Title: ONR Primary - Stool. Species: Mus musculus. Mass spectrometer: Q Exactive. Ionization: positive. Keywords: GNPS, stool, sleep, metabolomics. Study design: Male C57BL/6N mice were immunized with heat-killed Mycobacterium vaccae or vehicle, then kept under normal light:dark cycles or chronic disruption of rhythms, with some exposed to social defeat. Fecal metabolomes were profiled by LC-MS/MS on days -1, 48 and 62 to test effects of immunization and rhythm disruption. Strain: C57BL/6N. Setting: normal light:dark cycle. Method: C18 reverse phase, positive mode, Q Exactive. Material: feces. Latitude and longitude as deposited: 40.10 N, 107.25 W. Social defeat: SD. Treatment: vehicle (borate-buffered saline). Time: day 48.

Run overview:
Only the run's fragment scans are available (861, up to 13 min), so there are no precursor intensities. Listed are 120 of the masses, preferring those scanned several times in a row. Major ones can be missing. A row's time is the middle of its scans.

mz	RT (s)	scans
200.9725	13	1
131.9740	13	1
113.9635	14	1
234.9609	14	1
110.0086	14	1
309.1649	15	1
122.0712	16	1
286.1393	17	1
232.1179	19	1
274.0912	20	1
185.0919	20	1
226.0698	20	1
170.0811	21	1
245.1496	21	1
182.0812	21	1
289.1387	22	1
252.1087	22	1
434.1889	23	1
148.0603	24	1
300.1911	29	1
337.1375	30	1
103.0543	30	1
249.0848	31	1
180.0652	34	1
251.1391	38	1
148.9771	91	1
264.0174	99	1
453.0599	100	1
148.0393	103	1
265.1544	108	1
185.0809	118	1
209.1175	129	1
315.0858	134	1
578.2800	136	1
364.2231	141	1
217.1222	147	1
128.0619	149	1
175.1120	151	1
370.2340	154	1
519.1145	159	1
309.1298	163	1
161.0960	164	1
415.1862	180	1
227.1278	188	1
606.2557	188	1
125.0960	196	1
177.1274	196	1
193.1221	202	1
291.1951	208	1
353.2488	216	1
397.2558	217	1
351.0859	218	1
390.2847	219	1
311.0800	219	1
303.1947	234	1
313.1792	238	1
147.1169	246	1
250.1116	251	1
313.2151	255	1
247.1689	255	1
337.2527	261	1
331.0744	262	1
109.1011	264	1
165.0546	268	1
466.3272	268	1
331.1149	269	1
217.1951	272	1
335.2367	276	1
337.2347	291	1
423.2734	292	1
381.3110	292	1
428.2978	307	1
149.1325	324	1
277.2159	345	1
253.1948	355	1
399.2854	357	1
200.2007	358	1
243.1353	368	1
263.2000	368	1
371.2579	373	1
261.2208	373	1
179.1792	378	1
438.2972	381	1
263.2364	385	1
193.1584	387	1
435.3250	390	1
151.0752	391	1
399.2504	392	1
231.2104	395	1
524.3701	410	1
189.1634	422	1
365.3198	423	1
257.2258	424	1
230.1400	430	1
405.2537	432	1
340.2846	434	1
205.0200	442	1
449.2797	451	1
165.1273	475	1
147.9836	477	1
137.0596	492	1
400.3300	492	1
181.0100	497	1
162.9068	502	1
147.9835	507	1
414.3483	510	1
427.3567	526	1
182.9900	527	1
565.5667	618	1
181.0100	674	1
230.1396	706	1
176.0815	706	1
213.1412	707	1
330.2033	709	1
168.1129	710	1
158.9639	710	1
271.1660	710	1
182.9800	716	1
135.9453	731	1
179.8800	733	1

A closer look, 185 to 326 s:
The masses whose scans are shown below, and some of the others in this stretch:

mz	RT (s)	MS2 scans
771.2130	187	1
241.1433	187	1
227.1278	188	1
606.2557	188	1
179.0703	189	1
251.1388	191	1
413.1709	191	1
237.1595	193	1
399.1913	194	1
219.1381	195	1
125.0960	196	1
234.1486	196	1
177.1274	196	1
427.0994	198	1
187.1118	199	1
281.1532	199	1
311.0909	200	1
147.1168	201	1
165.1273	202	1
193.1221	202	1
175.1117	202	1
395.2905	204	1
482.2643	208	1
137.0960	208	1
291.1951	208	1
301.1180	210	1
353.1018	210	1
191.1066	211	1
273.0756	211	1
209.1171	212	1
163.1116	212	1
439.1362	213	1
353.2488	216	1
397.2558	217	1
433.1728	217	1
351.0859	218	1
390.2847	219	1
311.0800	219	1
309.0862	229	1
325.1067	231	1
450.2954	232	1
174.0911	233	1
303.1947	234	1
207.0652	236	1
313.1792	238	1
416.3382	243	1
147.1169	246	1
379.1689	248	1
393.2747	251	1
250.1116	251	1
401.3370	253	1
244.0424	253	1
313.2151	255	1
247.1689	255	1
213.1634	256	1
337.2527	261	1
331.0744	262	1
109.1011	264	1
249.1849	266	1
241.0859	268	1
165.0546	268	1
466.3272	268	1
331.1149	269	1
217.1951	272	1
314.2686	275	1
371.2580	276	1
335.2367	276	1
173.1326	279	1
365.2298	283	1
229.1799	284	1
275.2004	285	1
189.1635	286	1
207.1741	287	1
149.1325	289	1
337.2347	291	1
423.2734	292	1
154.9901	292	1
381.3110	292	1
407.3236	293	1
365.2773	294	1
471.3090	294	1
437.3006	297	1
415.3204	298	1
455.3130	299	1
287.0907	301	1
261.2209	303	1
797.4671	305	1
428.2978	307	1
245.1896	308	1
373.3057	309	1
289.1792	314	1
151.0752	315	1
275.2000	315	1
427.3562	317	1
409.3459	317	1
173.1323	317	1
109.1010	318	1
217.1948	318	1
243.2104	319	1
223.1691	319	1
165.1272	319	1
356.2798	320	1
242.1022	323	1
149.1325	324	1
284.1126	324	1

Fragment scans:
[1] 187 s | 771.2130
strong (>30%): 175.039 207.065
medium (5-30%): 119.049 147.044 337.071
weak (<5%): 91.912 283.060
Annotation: Ion formula C37H39O18+; adduct and structure open.
Peaks:
119.049 C8H7O+
147.044 C9H7O2+
175.039 C10H7O3+
207.065 C11H11O4+
337.071 C19H13O6+

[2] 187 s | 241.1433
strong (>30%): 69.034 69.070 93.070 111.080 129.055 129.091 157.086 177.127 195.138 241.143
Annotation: Likely formula C13H20O4 ([M+H]+, ion C13H21O4+).
Peaks:
69.034 C4H5O+
69.070 C5H9+
93.070 C7H9+
111.080 C7H11O+
129.055 C6H9O3+
129.091 C7H13O2+
157.086 C8H13O3+
177.127 C12H17O+
195.138 C12H19O2+
241.143 C13H21O4+ (precursor)

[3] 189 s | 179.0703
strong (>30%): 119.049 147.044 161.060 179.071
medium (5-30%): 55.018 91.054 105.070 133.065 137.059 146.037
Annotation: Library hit: Coniferyl aldehyde; C10H10O3; [M+H]+; COc1cc(C=CC=O)ccc1O.
Peaks:
55.018 C3H3O+
91.054 C7H7+ benzyl/tropylium
105.070 C8H9+
119.049 C8H7O+
133.065 C9H9O+
137.059 C8H9O2+
147.044 C9H7O2+ coumaroyl acylium
161.060 C10H9O2+
179.071 C10H11O3+ (precursor)

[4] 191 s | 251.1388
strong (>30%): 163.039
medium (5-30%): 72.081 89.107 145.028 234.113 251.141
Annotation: C13H18N2O3, [M+H]+: Caffeoyl putrescin or an isomer (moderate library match). NCCCCNC(=O)C=Cc1ccc(O)c(O)c1.
Peaks:
72.081 C4H10N+
89.107 C4H13N2+
163.039 C9H7O3+
234.113 C13H16NO3+
251.141 C13H19N2O3+ (precursor)

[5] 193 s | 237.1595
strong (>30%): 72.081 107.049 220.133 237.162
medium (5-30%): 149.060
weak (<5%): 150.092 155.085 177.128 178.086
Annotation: Ion formula C13H21N2O2+; adduct and structure open.
Peaks:
72.081 C4H10N+
107.049 C7H7O+
149.060 C9H9O2+
220.133 C13H18NO2+
237.162 C13H21N2O2+ (precursor)

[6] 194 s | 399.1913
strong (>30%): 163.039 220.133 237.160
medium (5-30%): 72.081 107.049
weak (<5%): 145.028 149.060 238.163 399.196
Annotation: Likely formula C22H26N2O5 ([M+H]+, ion C22H27N2O5+).
Ranked candidates for C22H26N2O5 [M+H]+:
O=C(C=Cc1ccc(O)c(O)c1)NCCCCNC(=O)CCc1ccc(O)cc1 (in silico): 0.22
something else: 0.78
Peaks:
72.081 C4H10N+
107.049 C7H7O+
163.039 C9H7O3+
220.133 C13H18NO2+
237.160 C13H21N2O2+
399.196 C22H27N2O5+ (precursor)

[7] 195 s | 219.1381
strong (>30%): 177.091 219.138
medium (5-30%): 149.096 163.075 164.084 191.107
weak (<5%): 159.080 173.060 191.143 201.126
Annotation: Ion formula C14H19O2+; adduct and structure open.
Peaks:
149.096 C10H13O+
163.075 C10H11O2+
164.084 C10H12O2+•
177.091 C11H13O2+
191.107 C12H15O2+
191.143 C13H19O+
219.138 C14H19O2+ (precursor)

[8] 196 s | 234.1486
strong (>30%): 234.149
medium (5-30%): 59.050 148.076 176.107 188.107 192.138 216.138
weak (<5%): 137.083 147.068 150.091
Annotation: Ion formula C14H20NO2+; adduct and structure open.
Peaks:
59.050 C3H7O+
137.083 C8H11NO+•
147.068 C9H9NO+•
148.076 C9H10NO+
150.091 C9H12NO+
176.107 C11H14NO+
188.107 C12H14NO+
192.138 C12H18NO+
216.138 C14H18NO+
234.149 C14H20NO2+ (precursor)

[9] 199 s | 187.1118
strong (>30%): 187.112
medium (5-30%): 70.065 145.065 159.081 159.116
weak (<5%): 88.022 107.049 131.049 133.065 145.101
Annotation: Level 4: C13H15O+.
Peaks:
107.049 C7H7O+
131.049 C9H7O+
133.065 C9H9O+
145.065 C10H9O+
145.101 C11H13+
159.081 C11H11O+
159.116 C12H15+
187.112 C13H15O+ (precursor)

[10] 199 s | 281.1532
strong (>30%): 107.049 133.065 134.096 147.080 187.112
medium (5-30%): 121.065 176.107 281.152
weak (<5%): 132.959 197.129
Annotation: Ion formula C19H21O2+; adduct and structure open.
Peaks:
107.049 C7H7O+
121.065 C8H9O+
133.065 C9H9O+
147.080 C10H11O+
187.112 C13H15O+
281.152 C19H21O2+ (precursor)

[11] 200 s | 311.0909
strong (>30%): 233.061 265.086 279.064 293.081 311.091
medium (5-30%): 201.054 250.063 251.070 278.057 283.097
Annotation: Likely formula C18H14O5 ([M+H]+, ion C18H15O5+).
Peaks:
201.054 C12H9O3+
233.061 C16H9O2+
250.063 C16H10O3+•
251.070 C16H11O3+
265.086 C17H13O3+
278.057 C17H10O4+•
279.064 C17H11O4+
283.097 C17H15O4+
293.081 C18H13O4+
311.091 C18H15O5+ (precursor)

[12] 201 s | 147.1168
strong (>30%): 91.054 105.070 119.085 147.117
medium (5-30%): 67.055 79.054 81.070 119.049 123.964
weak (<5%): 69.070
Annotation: Ion formula C11H15+; adduct and structure open.
Peaks:
67.055 C5H7+
69.070 C5H9+
79.054 C6H7+
81.070 C6H9+
91.054 C7H7+
105.070 C8H9+
119.085 C9H11+
147.117 C11H15+ (precursor)

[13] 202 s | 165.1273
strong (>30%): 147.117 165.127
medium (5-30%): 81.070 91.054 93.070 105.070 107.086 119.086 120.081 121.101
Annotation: The ion is best explained as C11H17O+.
Peaks:
81.070 C6H9+
91.054 C7H7+
93.070 C7H9+
105.070 C8H9+
107.086 C8H11+
119.086 C9H11+
121.101 C9H13+
147.117 C11H15+
165.127 C11H17O+ (precursor)

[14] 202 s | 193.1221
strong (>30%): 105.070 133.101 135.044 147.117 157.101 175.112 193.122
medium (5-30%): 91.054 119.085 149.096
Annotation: Ion formula C12H17O2+; adduct and structure open.
Peaks:
91.054 C7H7+
105.070 C8H9+
119.085 C9H11+
133.101 C10H13+
135.044 C8H7O2+
147.117 C11H15+
149.096 C10H13O+
157.101 C12H13+
175.112 C12H15O+
193.122 C12H17O2+ (precursor)

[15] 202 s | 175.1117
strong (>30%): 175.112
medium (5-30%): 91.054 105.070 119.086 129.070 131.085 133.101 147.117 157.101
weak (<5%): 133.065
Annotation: Ion formula C12H15O+; adduct and structure open.
Peaks:
91.054 C7H7+
105.070 C8H9+
119.086 C9H11+
129.070 C10H9+
131.085 C10H11+
133.065 C9H9O+
133.101 C10H13+
147.117 C11H15+
157.101 C12H13+
175.112 C12H15O+ (precursor)

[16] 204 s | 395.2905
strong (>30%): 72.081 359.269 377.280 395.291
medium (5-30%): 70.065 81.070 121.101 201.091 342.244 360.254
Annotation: Likely formula C22H38N2O4 ([M+H]+, ion C22H39N2O4+).
Peaks:
70.065 C4H8N+
72.081 C4H10N+
81.070 C6H9+
121.101 C9H13+
201.091 C13H13O2+
342.244 C22H32NO2+
359.269 C22H35N2O2+
360.254 C22H34NO3+
377.280 C22H37N2O3+
395.291 C22H39N2O4+ (precursor)

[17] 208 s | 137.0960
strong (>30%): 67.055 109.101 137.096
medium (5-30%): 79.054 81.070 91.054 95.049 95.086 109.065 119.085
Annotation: Ion formula C9H13O+; adduct and structure open.
Peaks:
67.055 C5H7+
79.054 C6H7+
81.070 C6H9+
91.054 C7H7+
95.049 C6H7O+
95.086 C7H11+
109.065 C7H9O+
109.101 C8H13+
119.085 C9H11+
137.096 C9H13O+ (precursor)

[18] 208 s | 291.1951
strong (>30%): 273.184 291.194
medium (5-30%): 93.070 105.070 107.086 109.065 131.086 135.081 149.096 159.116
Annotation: Ion formula C18H27O3+; adduct and structure open.
Peaks:
93.070 C7H9+
105.070 C8H9+
107.086 C8H11+
109.065 C7H9O+
131.086 C10H11+
135.081 C9H11O+
149.096 C10H13O+
159.116 C12H15+
273.184 C18H25O2+
291.194 C18H27O3+ (precursor)

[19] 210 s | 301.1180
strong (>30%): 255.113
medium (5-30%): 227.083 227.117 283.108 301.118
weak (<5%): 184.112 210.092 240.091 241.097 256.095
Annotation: Likely formula C16H16N2O4 ([M+H]+, ion C16H17N2O4+).
Ranked candidates for C16H16N2O4 [M+H]+:
C=CC1=C(C)C(=CC2=C(C)C(=CCC(=O)O)C(=O)N2)NC1=O (in silico): 0.05
C=CC1=C(C)C(=O)NC1=CC1=C(C)C(=CCC(=O)O)C(=O)N1 (in silico): 0.05
something else: 0.90
Peaks:
227.117 C14H15N2O+
255.113 C15H15N2O2+
283.108 C16H15N2O3+
301.118 C16H17N2O4+ (precursor)

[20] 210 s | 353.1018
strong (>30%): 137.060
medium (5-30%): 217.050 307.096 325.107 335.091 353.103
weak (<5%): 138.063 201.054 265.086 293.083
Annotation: Ion formula C20H17O6+; adduct and structure open.
Peaks:
137.060 C8H9O2+
217.050 C12H9O4+
307.096 C19H15O4+
325.107 C19H17O5+
335.091 C20H15O5+
353.103 C20H17O6+ (precursor)

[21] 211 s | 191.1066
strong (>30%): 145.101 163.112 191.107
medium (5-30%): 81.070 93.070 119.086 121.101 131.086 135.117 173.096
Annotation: Ion formula C12H15O2+; adduct and structure open.
Peaks:
81.070 C6H9+
93.070 C7H9+
119.086 C9H11+
121.101 C9H13+
131.086 C10H11+
135.117 C10H15+
145.101 C11H13+
163.112 C11H15O+
173.096 C12H13O+
191.107 C12H15O2+ (precursor)

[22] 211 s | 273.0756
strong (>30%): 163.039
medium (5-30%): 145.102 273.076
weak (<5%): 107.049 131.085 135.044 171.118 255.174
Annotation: Ion formula C15H13O5+; adduct and structure open.
Peaks:
163.039 C9H7O3+
273.076 C15H13O5+ (precursor)

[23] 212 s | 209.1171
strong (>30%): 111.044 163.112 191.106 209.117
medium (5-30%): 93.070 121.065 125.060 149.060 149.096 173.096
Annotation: Ion formula C12H17O3+; adduct and structure open.
Peaks:
93.070 C7H9+
111.044 C6H7O2+
121.065 C8H9O+
125.060 C7H9O2+
149.060 C9H9O2+
149.096 C10H13O+
163.112 C11H15O+
173.096 C12H13O+
191.106 C12H15O2+
209.117 C12H17O3+ (precursor)

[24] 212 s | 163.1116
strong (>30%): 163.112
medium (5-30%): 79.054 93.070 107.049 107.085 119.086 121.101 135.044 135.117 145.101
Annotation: Ion formula C11H15O+; adduct and structure open.
Peaks:
79.054 C6H7+
93.070 C7H9+
107.049 C7H7O+
107.085 C8H11+
119.086 C9H11+
121.101 C9H13+
135.117 C10H15+
145.101 C11H13+
163.112 C11H15O+ (precursor)

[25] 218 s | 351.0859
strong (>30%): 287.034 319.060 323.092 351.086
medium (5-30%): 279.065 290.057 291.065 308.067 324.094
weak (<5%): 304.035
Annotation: Ion formula C20H15O6+; adduct and structure open.
Peaks:
279.065 C17H11O4+
290.057 C18H10O4+•
291.065 C18H11O4+
308.067 C18H12O5+•
319.060 C19H11O5+
323.092 C19H15O5+
351.086 C20H15O6+ (precursor)

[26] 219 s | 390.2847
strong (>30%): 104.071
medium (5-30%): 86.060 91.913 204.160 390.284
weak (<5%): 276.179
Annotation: Ion formula probably C20H40NO6+. This ion alone may not settle the call.
Peaks:
204.160 C10H22NO3+
390.284 C20H40NO6+ (precursor)

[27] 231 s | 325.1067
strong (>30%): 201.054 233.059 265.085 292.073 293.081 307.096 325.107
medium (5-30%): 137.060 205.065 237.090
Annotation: Ion formula C19H17O5+; adduct and structure open.
Peaks:
137.060 C8H9O2+
201.054 C12H9O3+
205.065 C15H9O+
233.059 C16H9O2+
265.085 C17H13O3+
292.073 C18H12O4+•
293.081 C18H13O4+
307.096 C19H15O4+
325.107 C19H17O5+ (precursor)

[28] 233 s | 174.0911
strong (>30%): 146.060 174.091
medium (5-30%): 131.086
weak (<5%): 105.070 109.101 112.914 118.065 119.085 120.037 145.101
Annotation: Ion formula C11H12NO+; adduct and structure open.
Peaks:
105.070 C8H9+
118.065 C8H8N+
119.085 C9H11+
131.086 C10H11+
146.060 C9H8NO+
174.091 C11H12NO+ (precursor)

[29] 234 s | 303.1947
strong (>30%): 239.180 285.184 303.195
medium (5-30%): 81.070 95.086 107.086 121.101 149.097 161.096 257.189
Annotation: Likely formula C19H26O3 ([M+H]+, ion C19H27O3+).
Peaks:
81.070 C6H9+
95.086 C7H11+
107.086 C8H11+
121.101 C9H13+
149.097 C10H13O+
161.096 C11H13O+
239.180 C18H23+
257.189 C18H25O+
285.184 C19H25O2+
303.195 C19H27O3+ (precursor)

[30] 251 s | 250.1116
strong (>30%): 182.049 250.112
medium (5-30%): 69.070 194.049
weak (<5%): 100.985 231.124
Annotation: Likely formula C11H15N5S ([M+H]+, ion C11H16N5S+).
Ranked candidates for C11H15N5S [M+H]+:
N-(3-methylbut-2-enyl)-2-methylsulfanyl-7H-purin-6-amine, CSc1nc(NCC=C(C)C)c2[nH]cnc2n1: 0.22
something else: 0.78
Peaks:
69.070 C5H9+
182.049 C6H8N5S+
194.049 C7H8N5S+
250.112 C11H16N5S+ (precursor)

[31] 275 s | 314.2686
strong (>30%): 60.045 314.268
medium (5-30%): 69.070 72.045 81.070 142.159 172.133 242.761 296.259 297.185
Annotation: Ion formula C18H36NO3+; adduct and structure open.
Peaks:
60.045 C2H6NO+
69.070 C5H9+
72.045 C3H6NO+
81.070 C6H9+
142.159 C9H20N+
172.133 C9H18NO2+
296.259 C18H34NO2+
314.268 C18H36NO3+ (precursor)

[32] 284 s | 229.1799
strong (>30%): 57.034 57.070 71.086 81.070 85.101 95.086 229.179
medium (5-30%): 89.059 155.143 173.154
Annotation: [M+H-H2O]+ of MG 10:0, C13H26O4.
Peaks:
57.034 C3H5O+
57.070 C4H9+
71.086 C5H11+
81.070 C6H9+
85.101 C6H13+
95.086 C7H11+
155.143 C10H19O+
173.154 C10H21O2+
229.179 C13H25O3+ (precursor)

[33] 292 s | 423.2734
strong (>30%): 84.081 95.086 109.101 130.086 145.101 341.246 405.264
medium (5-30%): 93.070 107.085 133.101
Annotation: Mass differences fit H2O to 405.264. Low-mass fragments fit 145.101 C11H13+, 133.101 C10H13+, 130.086 C6H12NO2+, 109.101 C8H13+, 107.085 C8H11+, 95.086 C7H11+, 93.070 C7H9+, 84.081 C5H10N+. Possible markers: 84.081 (lysine or pipecolate immonium). Formula candidates: C25H35N4O2+, score 0.37. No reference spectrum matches.

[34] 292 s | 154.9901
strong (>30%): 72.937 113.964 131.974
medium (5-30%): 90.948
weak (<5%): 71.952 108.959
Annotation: Reads as inorganic or metal-containing ion.

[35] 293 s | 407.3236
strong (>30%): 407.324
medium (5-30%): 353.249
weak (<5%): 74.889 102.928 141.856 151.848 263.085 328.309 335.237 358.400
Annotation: Ion formula C22H44N2NaO3+; adduct and structure open. This ion alone may not settle the call.

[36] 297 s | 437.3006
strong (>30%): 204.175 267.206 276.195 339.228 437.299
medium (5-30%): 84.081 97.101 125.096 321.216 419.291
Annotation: Ion formula C24H41N2O5+; adduct and structure open.
Peaks:
84.081 C5H10N+
97.101 C7H13+
125.096 C8H13O+
204.175 C14H22N+
267.206 C15H27N2O2+
276.195 C17H26NO2+
321.216 C18H29N2O3+
339.228 C18H31N2O4+
419.291 C24H39N2O4+
437.299 C24H41N2O5+ (precursor)

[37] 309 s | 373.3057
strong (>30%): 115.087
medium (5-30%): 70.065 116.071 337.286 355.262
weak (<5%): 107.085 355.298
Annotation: Likely formula C20H40N2O4 ([M+H]+, ion C20H41N2O4+).
Peaks:
70.065 C4H8N+
115.087 C5H11N2O+
116.071 C5H10NO2+
337.286 C20H37N2O2+

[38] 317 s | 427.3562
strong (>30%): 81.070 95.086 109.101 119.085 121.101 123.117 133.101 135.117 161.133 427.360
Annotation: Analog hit: Protopanaxadiol | CC(C)=CCCC(C)(O)C1CCC2(C)C1C(O)CC1C3(C)CCC(O)C(C)(C)C3CCC12C | [M+H-H2O]+ | delta -16.0313 | -CH4. Ion formula C29H47O2+. Treat the relationship as a lead only.
Peaks:
81.070 C6H9+
95.086 C7H11+
109.101 C8H13+
119.085 C9H11+
121.101 C9H13+
123.117 C9H15+
133.101 C10H13+
135.117 C10H15+
161.133 C12H17+
427.360 C29H47O2+ (precursor)

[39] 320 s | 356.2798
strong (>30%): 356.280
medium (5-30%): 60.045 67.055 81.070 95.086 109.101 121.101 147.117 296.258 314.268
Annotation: Ion formula C20H38NO4+; adduct and structure open.
Peaks:
60.045 C2H6NO+
67.055 C5H7+
81.070 C6H9+
95.086 C7H11+
109.101 C8H13+
121.101 C9H13+
147.117 C11H15+
296.258 C18H34NO2+
314.268 C18H36NO3+
356.280 C20H38NO4+ (precursor)

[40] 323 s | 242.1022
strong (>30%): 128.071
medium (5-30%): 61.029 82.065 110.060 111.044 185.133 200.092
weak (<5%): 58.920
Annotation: Ion formula C11H16NO5+; adduct and structure open.
Peaks:
61.029 C2H5O2+
82.065 C5H8N+
110.060 C6H8NO+
111.044 C6H7O2+
128.071 C6H10NO2+
200.092 C9H14NO4+

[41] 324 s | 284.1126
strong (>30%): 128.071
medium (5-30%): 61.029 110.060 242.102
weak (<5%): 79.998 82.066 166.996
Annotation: Ion formula probably C13H18NO6+.
Peaks:
61.029 C2H5O2+
82.066 C5H8N+
110.060 C6H8NO+
128.071 C6H10NO2+
242.102 C11H16NO5+

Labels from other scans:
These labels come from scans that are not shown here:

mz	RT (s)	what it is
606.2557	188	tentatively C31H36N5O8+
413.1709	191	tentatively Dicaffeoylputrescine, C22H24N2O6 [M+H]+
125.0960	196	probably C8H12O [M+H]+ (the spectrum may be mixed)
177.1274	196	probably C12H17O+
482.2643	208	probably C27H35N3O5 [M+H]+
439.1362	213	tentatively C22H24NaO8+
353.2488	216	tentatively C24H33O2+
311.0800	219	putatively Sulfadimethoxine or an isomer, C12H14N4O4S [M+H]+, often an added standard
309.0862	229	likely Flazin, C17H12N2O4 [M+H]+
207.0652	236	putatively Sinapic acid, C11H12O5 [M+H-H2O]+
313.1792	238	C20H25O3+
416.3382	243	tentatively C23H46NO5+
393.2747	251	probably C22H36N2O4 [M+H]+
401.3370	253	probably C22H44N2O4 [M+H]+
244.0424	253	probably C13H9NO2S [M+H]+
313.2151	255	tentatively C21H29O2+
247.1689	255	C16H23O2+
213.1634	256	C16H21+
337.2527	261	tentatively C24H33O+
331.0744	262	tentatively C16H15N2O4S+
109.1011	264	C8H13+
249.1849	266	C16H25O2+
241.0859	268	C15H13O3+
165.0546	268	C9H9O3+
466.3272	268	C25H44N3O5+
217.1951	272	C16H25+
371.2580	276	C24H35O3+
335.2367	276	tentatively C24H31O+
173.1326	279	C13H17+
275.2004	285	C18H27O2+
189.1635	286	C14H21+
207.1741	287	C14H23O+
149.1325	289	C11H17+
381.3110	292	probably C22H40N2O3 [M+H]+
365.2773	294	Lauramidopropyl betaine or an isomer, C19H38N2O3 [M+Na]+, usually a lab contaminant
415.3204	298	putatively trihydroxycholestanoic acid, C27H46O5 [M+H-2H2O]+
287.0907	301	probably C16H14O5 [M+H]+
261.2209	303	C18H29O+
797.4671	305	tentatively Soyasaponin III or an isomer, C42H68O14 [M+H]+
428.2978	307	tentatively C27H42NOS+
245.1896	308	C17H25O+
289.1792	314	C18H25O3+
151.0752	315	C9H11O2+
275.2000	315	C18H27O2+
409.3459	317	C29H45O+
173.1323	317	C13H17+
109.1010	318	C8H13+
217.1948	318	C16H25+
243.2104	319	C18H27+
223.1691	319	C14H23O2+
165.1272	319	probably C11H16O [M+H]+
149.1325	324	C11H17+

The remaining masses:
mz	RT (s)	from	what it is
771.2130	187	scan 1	C37H39O18+
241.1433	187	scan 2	probably C13H20O4 [M+H]+
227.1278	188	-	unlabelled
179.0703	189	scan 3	putatively Coniferyl aldehyde, C10H10O3 [M+H]+
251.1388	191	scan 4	tentatively Caffeoyl putrescin or an isomer, C13H18N2O3 [M+H]+
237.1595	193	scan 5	C13H21N2O2+
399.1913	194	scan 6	probably C22H26N2O5 [M+H]+
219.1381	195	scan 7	C14H19O2+
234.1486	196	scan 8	C14H20NO2+
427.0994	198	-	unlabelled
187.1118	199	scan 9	C13H15O+
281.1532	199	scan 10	C19H21O2+
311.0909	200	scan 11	probably C18H14O5 [M+H]+
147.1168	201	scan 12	C11H15+
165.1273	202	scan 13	C11H17O+
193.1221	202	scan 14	C12H17O2+
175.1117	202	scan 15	C12H15O+
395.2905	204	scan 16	probably C22H38N2O4 [M+H]+
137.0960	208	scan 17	C9H13O+
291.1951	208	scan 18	C18H27O3+
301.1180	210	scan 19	probably C16H16N2O4 [M+H]+
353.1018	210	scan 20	C20H17O6+
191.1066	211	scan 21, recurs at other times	C12H15O2+ (perhaps background, or a peak's tail)
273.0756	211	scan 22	C15H13O5+
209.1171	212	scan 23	C12H17O3+
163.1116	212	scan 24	C11H15O+
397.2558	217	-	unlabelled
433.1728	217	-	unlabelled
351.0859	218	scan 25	C20H15O6+
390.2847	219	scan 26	tentatively C20H40NO6+
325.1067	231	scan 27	C19H17O5+
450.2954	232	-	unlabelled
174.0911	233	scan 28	C11H12NO+
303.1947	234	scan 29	probably C19H26O3 [M+H]+
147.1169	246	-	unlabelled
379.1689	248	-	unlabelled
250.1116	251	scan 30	probably C11H15N5S [M+H]+
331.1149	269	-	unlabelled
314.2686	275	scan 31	C18H36NO3+
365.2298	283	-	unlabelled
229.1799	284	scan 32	MG 10:0, C13H26O4 [M+H-H2O]+
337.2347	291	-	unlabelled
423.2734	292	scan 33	unlabelled
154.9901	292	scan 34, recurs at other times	probably an inorganic or metal-containing ion (perhaps background, or a peak's tail)
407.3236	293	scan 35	probably C22H44N2NaO3+
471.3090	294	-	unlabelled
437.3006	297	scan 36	C24H41N2O5+
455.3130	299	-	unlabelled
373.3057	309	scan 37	probably C20H40N2O4 [M+H]+
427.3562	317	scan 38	C29H47O2+
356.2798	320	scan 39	C20H38NO4+
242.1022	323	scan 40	C11H16NO5+
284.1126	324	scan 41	tentatively C13H18NO6+